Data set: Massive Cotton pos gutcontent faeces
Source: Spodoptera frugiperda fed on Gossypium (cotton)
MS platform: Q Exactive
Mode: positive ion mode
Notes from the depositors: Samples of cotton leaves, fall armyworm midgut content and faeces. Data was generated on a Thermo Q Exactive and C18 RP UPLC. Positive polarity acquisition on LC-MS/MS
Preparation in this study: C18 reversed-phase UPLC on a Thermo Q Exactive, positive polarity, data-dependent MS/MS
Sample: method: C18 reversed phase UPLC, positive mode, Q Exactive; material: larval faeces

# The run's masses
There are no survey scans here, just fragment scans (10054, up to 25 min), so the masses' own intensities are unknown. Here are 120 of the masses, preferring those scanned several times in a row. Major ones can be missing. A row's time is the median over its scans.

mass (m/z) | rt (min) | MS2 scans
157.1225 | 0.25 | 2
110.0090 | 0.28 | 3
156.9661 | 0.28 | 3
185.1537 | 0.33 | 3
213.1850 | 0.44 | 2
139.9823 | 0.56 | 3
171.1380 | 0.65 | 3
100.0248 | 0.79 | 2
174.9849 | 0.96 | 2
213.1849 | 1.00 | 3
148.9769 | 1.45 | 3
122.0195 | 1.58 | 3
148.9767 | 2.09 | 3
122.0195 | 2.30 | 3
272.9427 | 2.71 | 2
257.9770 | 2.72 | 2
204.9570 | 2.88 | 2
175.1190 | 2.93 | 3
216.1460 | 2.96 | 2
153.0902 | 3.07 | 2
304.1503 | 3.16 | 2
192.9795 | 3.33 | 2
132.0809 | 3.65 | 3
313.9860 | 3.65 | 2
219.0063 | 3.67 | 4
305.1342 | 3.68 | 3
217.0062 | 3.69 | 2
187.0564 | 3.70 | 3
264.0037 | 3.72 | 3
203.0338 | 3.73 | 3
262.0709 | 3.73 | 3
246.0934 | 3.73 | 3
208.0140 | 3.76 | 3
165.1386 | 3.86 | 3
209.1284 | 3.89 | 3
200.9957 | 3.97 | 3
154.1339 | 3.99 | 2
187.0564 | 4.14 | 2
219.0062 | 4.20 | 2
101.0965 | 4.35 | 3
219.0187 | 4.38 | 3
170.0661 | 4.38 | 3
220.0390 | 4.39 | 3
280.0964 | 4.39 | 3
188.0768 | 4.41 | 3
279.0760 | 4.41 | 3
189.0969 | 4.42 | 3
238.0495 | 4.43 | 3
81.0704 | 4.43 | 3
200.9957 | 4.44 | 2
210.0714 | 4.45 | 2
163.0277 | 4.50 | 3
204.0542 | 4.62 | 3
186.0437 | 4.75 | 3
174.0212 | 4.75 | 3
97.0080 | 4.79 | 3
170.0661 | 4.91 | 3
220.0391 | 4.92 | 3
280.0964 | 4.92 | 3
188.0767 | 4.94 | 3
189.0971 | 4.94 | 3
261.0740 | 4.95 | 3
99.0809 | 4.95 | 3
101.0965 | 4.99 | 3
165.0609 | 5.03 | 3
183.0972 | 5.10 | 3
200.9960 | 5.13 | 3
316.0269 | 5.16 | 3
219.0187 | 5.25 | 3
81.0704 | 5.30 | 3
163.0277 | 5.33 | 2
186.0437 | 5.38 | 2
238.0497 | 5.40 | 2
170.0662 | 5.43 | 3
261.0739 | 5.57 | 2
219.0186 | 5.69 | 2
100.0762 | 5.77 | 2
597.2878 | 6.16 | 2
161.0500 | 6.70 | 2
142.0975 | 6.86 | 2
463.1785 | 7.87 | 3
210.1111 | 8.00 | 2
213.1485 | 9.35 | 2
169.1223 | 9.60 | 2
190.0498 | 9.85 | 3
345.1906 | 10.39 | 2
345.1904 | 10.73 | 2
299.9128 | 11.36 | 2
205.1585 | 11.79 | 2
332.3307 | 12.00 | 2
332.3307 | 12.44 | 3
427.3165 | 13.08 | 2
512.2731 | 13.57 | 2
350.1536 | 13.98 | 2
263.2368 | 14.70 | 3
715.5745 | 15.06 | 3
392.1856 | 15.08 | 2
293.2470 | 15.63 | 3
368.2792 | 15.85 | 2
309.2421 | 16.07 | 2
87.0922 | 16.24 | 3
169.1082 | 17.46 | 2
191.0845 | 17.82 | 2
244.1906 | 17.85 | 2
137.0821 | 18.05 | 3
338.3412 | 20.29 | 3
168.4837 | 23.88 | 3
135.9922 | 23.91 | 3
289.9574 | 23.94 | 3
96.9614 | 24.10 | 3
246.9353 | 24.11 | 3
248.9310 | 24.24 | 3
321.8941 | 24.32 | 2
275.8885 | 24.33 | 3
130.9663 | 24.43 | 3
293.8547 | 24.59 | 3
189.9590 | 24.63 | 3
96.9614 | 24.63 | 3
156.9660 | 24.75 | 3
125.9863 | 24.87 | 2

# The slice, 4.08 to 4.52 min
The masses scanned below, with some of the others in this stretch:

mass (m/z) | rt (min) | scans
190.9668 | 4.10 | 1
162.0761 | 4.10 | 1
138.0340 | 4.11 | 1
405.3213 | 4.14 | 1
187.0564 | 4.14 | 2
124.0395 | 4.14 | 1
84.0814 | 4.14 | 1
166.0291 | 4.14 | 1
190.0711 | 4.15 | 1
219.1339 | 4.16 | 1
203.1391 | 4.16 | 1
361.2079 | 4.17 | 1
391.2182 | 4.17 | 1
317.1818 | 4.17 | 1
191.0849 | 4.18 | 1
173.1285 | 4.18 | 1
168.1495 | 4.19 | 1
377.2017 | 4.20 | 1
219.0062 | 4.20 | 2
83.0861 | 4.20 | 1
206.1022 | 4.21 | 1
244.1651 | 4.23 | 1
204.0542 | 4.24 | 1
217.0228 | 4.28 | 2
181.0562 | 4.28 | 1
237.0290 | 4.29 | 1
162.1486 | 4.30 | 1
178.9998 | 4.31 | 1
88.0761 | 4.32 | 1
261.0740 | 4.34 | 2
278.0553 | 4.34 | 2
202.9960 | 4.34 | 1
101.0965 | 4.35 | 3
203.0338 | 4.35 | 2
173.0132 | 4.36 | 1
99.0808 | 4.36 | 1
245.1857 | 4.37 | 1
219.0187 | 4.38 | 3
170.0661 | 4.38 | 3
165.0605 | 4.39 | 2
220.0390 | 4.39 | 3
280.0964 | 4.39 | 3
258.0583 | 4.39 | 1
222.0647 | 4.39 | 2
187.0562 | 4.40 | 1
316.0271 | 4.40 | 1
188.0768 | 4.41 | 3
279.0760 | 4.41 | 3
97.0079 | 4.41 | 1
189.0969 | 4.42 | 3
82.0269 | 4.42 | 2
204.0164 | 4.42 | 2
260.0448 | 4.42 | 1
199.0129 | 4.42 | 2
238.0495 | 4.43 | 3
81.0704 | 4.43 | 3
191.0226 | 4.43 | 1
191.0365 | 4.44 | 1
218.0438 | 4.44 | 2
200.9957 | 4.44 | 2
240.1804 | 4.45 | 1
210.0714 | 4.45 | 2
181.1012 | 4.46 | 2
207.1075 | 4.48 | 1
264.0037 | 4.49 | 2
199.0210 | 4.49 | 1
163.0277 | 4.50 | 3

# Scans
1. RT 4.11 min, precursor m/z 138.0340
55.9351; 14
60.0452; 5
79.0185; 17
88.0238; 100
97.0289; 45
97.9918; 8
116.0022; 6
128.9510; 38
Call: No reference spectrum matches. No formula scored well.

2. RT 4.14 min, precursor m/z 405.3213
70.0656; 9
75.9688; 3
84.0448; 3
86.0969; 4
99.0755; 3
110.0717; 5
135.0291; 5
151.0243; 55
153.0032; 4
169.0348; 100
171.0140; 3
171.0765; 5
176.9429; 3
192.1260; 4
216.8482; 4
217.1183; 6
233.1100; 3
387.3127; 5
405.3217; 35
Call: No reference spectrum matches. No formula scored well. Low-mass fragments fit 171.0765 C7H11N2O3+, 70.0656 C4H8N+.

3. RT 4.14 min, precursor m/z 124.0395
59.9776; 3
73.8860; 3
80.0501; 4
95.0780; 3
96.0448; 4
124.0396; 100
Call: C6H6NO2+; most likely C6H5NO2 as [M+H]+. No structure assigned.

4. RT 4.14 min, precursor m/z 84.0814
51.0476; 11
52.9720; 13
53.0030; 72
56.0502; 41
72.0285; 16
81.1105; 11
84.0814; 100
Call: C5H10N+; most likely C5H9N as [M+H]+. No structure assigned.

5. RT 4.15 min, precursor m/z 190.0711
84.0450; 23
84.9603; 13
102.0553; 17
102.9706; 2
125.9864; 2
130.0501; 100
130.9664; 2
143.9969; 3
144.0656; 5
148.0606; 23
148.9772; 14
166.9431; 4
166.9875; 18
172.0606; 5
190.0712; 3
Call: Likely N-acetyl-dl-glutamic acid, CC(=O)NC(CCC(=O)O)C(=O)O (C7H11NO5, [M+H]+). Estimated probability 0.88. Likely class: Carboxylic acids and derivatives.
Structure candidates for C7H11NO5 [M+H]+, most likely first:
  N-acetyl-dl-glutamic acid, CC(=O)NC(CCC(=O)O)C(=O)O (0.88)
  none of these (0.12)
Annotated peaks:
  190.0712: C7H12NO5+ (precursor)
  172.0606: C7H10NO4+
  148.0606: C5H10NO4+
  144.0656: C6H10NO3+
  130.0501: C5H8NO3+ (*CC(NC(C)=O)C(=O)O)
  102.0553: C4H8NO2+
  84.0450: C4H6NO+

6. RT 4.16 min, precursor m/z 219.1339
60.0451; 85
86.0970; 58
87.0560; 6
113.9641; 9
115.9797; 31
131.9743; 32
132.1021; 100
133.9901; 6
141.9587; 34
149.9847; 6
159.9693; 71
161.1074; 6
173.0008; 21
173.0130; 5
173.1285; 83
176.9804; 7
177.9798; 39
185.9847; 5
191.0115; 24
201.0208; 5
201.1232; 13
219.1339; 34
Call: [M+H]+ of C9H18N2O4; a weak lead is Serylleucine, CC(C)CC(NC(=O)C(N)CO)C(=O)O or something close to it. This scan alone may not settle the call. Estimated probability 0.61.
Annotated peaks:
  219.1339: C9H19N2O4+ (precursor)
  201.1232: C9H17N2O3+
  173.1285: C8H17N2O2+
  132.1021: C6H14NO2+
  87.0560: C3H7N2O+
  86.0970: C5H12N+
  60.0451: C2H6NO+

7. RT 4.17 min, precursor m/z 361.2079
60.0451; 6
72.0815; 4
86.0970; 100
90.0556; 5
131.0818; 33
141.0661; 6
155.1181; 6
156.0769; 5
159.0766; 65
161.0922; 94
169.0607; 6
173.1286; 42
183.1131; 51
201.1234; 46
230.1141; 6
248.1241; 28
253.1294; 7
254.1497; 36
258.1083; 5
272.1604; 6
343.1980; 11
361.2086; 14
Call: C15H29N4O6+; most likely C15H28N4O6 as [M+H]+. No structure assigned. Estimated probability 0.99. Likely class: Polypeptides.
Structure candidates for C15H28N4O6 [M+H]+, most likely first:
  CC(C)CC(N)C(=O)NC(CO)C(=O)NC(C)C(=O)NC(C)C(=O)O (in silico) (0.05)
  CCC(C)C(N)C(=O)NC(CO)C(=O)NC(C)C(=O)NC(C)C(=O)O (in silico) (0.05)
  none of these (0.90)
Annotated peaks:
  361.2086: C15H29N4O6+ (precursor)
  343.1980: C15H27N4O5+
  272.1604: C12H22N3O4+
  258.1083: C10H16N3O5+
  254.1497: C12H20N3O3+
  248.1241: C9H18N3O5+
  230.1141: C9H16N3O4+
  201.1234: C9H17N2O3+
  183.1131: C9H15N2O2+
  173.1286: C8H17N2O2+
  169.0607: C7H9N2O3+
  161.0922: C6H13N2O3+
  159.0766: C6H11N2O3+
  156.0769: C6H10N3O2+
  155.1181: C8H15N2O+
  141.0661: C6H9N2O2+
  131.0818: C5H11N2O2+
  90.0556: C3H8NO2+
  86.0970: C5H12N+
  72.0815: C4H10N+
  60.0451: C2H6NO+

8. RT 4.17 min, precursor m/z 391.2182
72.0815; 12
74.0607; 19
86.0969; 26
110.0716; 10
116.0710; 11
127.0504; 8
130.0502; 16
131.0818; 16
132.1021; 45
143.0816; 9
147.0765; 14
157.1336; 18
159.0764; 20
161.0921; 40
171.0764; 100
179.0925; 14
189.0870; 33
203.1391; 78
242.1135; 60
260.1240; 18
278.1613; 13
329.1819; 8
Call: Tentative composition C16H31N4O7+. Estimated probability 0.89.
Annotated peaks:
  329.1819: C14H25N4O5+
  278.1613: C12H24NO6+
  260.1240: C10H18N3O5+
  242.1135: C10H16N3O4+
  203.1391: C9H19N2O3+
  189.0870: C7H13N2O4+
  171.0764: C7H11N2O3+
  161.0921: C6H13N2O3+
  159.0764: C6H11N2O3+
  157.1336: C8H17N2O+
  147.0765: C5H11N2O3+
  143.0816: C6H11N2O2+
  132.1021: C6H14NO2+
  131.0818: C5H11N2O2+
  130.0502: C5H8NO3+
  127.0504: C5H7N2O2+
  116.0710: C5H10NO2+
  110.0716: C5H8N3+
  86.0969: C5H12N+
  74.0607: C3H8NO+
  72.0815: C4H10N+

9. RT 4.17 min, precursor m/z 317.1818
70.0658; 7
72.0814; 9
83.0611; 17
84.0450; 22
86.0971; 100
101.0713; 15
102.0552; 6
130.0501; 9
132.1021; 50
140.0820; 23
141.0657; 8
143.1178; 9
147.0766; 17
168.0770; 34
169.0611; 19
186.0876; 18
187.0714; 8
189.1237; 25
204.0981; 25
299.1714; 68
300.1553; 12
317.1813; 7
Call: C13H25N4O5+; most likely C13H24N4O5 as [M+H]+. No structure assigned. Estimated probability 0.97.
Annotated peaks:
  317.1813: C13H25N4O5+ (precursor)
  300.1553: C13H22N3O5+
  299.1714: C13H23N4O4+
  204.0981: C7H14N3O4+
  189.1237: C8H17N2O3+
  187.0714: C7H11N2O4+
  186.0876: C7H12N3O3+
  169.0611: C7H9N2O3+
  168.0770: C7H10N3O2+
  147.0766: C5H11N2O3+
  143.1178: C7H15N2O+
  141.0657: C6H9N2O2+
  140.0820: C6H10N3O+
  132.1021: C6H14NO2+
  130.0501: C5H8NO3+
  102.0552: C4H8NO2+
  101.0713: C4H9N2O+
  86.0971: C5H12N+
  84.0450: C4H6NO+
  83.0611: C4H7N2+
  72.0814: C4H10N+
  70.0658: C4H8N+

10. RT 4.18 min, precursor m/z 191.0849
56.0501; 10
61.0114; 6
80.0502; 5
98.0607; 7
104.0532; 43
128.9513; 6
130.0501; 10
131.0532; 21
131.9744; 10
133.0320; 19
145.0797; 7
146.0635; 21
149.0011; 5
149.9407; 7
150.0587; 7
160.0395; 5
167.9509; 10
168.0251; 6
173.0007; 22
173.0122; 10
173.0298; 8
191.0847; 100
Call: C7H15N2O2S+; most likely C7H14N2O2S as [M+H]+. No structure assigned. Estimated probability 0.71. Likely class: Carboxylic acids and derivatives.
Structure candidates for C7H14N2O2S [M+H]+, most likely first:
  2-(1-aminoethylideneamino)-4-methylsulfanylbutanoic acid, CSCCC(N=C(C)N)C(=O)O (0.19)
  none of these (0.81)
Annotated peaks:
  191.0847: C7H15N2O2S+ (precursor)
  150.0587: C5H12NO2S+
  146.0635: C6H12NOS+
  145.0797: C6H13N2S+
  133.0320: C5H9O2S+
  131.0532: C6H11OS+
  104.0532: C4H10NS+
  98.0607: C5H8NO+
  80.0502: C5H6N+
  61.0114: C2H5S+
  56.0501: C3H6N+

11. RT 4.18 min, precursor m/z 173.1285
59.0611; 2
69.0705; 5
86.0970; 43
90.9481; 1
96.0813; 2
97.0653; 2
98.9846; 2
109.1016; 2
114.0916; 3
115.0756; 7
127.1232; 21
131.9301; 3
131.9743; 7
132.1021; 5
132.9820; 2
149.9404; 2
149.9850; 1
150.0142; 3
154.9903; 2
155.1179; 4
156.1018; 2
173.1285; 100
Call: Composition C8H17N2O2+; not identified further. Estimated probability 1.00. Likely class: Carboxylic acids and derivatives.
Annotated peaks:
  173.1285: C8H17N2O2+ (precursor)
  156.1018: C8H14NO2+
  155.1179: C8H15N2O+
  132.1021: C6H14NO2+
  127.1232: C7H15N2+
  115.0756: C6H11O2+
  114.0916: C6H12NO+
  97.0653: C6H9O+
  96.0813: C6H10N+
  86.0970: C5H12N+
  69.0705: C5H9+

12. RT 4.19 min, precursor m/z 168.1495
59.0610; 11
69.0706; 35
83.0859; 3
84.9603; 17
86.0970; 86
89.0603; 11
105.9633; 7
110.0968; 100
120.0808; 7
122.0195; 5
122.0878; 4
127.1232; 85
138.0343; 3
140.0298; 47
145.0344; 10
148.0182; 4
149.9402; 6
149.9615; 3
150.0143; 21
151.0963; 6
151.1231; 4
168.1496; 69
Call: Composition C9H18N3+; not identified further. Estimated probability 0.98.
Annotated peaks:
  168.1496: C9H18N3+ (precursor)
  151.1231: C9H15N2+
  127.1232: C7H15N2+
  110.0968: C7H12N+
  86.0970: C5H12N+
  69.0706: C5H9+
  59.0610: C2H7N2+

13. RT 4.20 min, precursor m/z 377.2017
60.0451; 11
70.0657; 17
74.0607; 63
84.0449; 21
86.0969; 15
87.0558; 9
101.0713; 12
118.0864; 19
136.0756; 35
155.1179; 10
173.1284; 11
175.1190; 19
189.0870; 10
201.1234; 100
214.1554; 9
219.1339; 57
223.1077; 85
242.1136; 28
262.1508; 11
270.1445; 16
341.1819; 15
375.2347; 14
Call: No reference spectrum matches. No formula scored well. Precursor loses 2 H2O to 341.1819. Low-mass fragments fit 136.0756 C8H10NO+, 118.0864 C5H12NO2+, 101.0713 C4H9N2O+, 87.0558 C3H7N2O+, 86.0969 C5H12N+, 84.0449 C4H6NO+, 74.0607 C3H8NO+, 70.0657 C4H8N+, 60.0451 C2H6NO+. Commonly read as 136.0756 (tyrosine immonium), 84.0449 (glutamate or glutamine fragment), 70.0657 (proline immonium), though other structures fit.

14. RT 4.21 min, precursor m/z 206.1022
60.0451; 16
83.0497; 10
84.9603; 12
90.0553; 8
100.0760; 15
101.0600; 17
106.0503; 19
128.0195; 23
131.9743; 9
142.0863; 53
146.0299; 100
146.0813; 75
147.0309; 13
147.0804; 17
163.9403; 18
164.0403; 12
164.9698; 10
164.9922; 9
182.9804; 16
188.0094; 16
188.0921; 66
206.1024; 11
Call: C8H16NO5+; most likely C8H15NO5 as [M+H]+. No structure assigned. This scan alone may not settle the call. Estimated probability 0.91.
Annotated peaks:
  206.1024: C8H16NO5+ (precursor)
  188.0921: C8H14NO4+
  146.0813: C6H12NO3+
  142.0863: C7H12NO2+
  106.0503: C3H8NO3+
  101.0600: C5H9O2+
  100.0760: C5H10NO+
  90.0553: C3H8NO2+
  83.0497: C5H7O+
  60.0451: C2H6NO+

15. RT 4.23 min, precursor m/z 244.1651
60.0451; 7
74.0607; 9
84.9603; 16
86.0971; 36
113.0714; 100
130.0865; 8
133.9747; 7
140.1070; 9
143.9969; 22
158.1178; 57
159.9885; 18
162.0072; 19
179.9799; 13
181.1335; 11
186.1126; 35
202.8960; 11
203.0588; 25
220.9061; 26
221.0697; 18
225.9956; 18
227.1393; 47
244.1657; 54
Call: Tentative composition C11H22N3O3+. Estimated probability 0.65.
Annotated peaks:
  244.1657: C11H22N3O3+ (precursor)
  227.1393: C11H19N2O3+
  186.1126: C9H16NO3+
  181.1335: C10H17N2O+
  158.1178: C8H16NO2+
  140.1070: C8H14NO+
  130.0865: C6H12NO2+
  113.0714: C5H9N2O+
  86.0971: C5H12N+
  74.0607: C3H8NO+
  60.0451: C2H6NO+

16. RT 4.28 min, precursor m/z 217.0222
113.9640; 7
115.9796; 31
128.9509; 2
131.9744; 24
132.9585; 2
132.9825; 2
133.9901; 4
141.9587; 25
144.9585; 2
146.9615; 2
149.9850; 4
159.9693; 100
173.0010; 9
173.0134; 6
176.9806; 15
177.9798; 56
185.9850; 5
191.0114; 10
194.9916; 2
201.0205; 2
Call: Likely inorganic or metal-containing ion. Estimated probability 0.80.

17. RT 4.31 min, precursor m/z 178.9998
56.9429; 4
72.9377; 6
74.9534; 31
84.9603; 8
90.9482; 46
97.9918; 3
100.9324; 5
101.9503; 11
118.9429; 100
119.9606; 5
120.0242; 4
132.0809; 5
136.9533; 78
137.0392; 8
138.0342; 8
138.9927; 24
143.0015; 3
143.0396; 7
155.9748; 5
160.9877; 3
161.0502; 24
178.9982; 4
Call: Likely inorganic or metal-containing ion. Estimated probability 0.80.

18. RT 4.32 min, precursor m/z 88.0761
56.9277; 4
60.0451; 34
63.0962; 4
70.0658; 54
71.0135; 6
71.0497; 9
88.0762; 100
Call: C4H10NO+; most likely C4H9NO as [M+H]+. No structure assigned. Estimated probability 0.90.
Structure candidates for C4H9NO [M+H]+, most likely first:
  N-ethylacetamide, CCNC(C)=O (0.43)
  3-methylazetidin-2-ol, CC1CNC1O (0.06)
  1-methylazetidin-2-ol, CN1CCC1O (0.06)
  2-methylazetidin-2-ol, CC1(O)CCN1 (0.04)
  none of these (0.41)
Annotated peaks:
  88.0762: C4H10NO+ (precursor)
  71.0497: C4H7O+
  70.0658: C4H8N+
  60.0451: C2H6NO+

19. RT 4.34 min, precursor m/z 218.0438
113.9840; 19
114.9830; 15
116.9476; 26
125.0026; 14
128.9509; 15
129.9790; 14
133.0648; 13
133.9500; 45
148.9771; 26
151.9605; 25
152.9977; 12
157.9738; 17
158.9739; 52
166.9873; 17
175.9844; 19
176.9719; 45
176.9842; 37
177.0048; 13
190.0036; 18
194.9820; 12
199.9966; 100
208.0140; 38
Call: Likely inorganic or metal-containing ion. Estimated probability 0.80.

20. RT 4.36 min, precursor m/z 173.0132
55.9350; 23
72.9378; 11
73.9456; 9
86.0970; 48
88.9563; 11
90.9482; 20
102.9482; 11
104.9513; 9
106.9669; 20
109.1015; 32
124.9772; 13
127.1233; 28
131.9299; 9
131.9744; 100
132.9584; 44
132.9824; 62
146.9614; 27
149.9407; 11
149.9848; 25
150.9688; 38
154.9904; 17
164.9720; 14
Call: Likely inorganic or metal-containing ion. Estimated probability 0.80.

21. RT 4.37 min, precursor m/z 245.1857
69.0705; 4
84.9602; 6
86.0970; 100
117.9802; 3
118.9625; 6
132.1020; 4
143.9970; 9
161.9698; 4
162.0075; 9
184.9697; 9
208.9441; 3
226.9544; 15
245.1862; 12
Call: Tentative composition C12H25N2O3+. The call may need more than this one scan. Estimated probability 0.75.
Structure candidates for C12H24N2O3 [M+H]+, most likely first:
  Leucylleucine, CC(C)CC(N)C(=O)NC(CC(C)C)C(=O)O (0.15)
  Ornithine-C7:0, CCCCCCC(=O)NC(CCCN)C(=O)O (0.03)
  H-Leu-Ile-OH, CCC(C)C(NC(=O)C(N)CC(C)C)C(=O)O (0.03)
  none of these (0.79)
Annotated peaks:
  245.1862: C12H25N2O3+ (precursor)
  132.1020: C6H14NO2+
  86.0970: C5H12N+
  69.0705: C5H9+

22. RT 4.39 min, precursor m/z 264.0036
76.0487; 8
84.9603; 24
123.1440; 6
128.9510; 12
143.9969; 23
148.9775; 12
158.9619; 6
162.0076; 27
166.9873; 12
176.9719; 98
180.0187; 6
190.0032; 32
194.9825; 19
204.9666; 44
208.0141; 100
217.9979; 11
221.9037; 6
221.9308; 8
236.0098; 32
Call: Likely inorganic or metal-containing ion. Estimated probability 0.80.

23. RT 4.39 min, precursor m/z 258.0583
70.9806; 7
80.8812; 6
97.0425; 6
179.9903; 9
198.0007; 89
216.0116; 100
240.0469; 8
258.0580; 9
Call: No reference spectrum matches. Tentative formulas, best first: C14H12NO2S+, score 0.80. If right, neutral C14H11NO2S, [M+H]+. Precursor loses C3H6 to 216.0116.

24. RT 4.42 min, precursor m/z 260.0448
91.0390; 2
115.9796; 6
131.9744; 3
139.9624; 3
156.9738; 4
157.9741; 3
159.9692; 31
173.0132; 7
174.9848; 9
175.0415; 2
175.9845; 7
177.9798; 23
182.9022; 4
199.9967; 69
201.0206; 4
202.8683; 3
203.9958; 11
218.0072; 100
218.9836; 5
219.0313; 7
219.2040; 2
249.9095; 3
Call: Reads as iron adduct ion (FeC8H16N2O4+). Estimated probability 0.77.

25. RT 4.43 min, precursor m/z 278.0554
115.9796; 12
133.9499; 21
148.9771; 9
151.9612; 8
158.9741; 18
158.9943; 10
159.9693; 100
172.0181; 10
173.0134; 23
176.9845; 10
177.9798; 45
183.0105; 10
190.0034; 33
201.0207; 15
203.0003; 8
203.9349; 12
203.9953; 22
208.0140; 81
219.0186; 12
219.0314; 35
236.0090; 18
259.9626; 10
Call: Reads as iron adduct ion (FeC8H18N2O5+). Estimated probability 0.88.

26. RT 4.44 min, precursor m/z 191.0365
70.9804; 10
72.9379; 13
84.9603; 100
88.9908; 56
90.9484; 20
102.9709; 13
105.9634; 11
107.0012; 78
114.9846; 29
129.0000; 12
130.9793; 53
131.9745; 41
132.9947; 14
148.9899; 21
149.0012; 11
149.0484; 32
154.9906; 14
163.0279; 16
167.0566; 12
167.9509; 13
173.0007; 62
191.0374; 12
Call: Reads as calcium adduct ion (CaC7H9N3O+). Estimated probability 0.61.

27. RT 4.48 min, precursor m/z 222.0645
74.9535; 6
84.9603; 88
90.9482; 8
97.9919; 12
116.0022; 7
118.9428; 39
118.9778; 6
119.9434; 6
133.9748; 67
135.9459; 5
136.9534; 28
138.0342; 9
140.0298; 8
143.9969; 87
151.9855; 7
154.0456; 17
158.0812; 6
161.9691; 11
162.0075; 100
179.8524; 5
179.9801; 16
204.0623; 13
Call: Reads as calcium adduct ion (CaC7H15N2O2Na+). Estimated probability 0.54.

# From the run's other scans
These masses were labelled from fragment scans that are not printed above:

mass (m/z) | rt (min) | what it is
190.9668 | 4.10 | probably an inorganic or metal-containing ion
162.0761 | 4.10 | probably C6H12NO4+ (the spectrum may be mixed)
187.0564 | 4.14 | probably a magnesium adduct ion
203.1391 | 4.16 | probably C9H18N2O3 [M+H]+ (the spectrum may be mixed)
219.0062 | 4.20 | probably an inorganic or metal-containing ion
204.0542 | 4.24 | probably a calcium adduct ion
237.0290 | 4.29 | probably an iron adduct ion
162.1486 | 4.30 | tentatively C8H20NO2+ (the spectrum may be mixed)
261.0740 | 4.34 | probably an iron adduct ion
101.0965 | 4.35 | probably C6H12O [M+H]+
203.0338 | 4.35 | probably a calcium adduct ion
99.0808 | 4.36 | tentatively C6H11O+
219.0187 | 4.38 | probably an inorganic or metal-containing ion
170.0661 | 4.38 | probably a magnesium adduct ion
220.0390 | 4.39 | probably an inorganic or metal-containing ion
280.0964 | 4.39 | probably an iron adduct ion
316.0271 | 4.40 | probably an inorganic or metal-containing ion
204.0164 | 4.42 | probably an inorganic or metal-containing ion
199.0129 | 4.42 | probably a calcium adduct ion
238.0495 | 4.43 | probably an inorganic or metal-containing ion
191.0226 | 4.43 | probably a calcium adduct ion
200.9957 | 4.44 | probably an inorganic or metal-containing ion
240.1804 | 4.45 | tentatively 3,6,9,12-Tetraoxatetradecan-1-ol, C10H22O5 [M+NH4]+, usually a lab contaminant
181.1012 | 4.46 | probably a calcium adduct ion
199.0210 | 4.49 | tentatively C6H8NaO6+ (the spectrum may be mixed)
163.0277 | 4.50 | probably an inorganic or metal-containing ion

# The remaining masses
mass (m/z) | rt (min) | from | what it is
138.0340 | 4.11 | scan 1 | unlabelled
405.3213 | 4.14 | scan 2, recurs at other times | unlabelled (perhaps background, or a peak's tail)
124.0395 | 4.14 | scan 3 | probably C6H5NO2 [M+H]+
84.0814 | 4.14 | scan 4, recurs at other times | probably C5H9N [M+H]+ (perhaps background, or a peak's tail)
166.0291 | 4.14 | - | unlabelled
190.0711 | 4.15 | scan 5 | likely N-acetyl-dl-glutamic acid, C7H11NO5 [M+H]+
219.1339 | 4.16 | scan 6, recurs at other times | tentatively Serylleucine or an isomer, C9H18N2O4 [M+H]+ (perhaps background, or a peak's tail)
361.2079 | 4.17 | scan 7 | probably C15H28N4O6 [M+H]+
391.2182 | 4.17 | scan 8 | tentatively C16H31N4O7+
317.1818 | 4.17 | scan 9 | probably C13H24N4O5 [M+H]+
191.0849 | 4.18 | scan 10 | probably C7H14N2O2S [M+H]+
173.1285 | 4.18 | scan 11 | C8H17N2O2+
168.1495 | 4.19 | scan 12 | C9H18N3+
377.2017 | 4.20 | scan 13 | unlabelled
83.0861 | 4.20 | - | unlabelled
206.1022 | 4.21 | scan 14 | probably C8H15NO5 [M+H]+
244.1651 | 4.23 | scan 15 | tentatively C11H22N3O3+
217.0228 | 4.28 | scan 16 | probably an inorganic or metal-containing ion
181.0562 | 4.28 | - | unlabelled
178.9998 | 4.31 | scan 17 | probably an inorganic or metal-containing ion
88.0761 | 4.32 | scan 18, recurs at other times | probably C4H9NO [M+H]+ (perhaps background, or a peak's tail)
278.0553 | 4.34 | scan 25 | probably an iron adduct ion
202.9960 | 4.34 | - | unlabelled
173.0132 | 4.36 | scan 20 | probably an inorganic or metal-containing ion
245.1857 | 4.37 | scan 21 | tentatively C12H25N2O3+
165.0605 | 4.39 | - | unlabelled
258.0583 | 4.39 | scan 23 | unlabelled
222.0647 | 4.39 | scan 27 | probably a calcium adduct ion
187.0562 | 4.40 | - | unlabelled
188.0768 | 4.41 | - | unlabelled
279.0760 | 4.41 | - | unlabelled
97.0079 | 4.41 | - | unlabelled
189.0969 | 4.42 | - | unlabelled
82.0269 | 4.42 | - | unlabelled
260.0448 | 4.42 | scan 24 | probably an iron adduct ion
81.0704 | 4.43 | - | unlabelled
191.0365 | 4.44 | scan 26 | probably a calcium adduct ion
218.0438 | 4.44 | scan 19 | probably an inorganic or metal-containing ion
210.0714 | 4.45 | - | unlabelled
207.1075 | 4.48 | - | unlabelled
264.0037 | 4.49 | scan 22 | probably an inorganic or metal-containing ion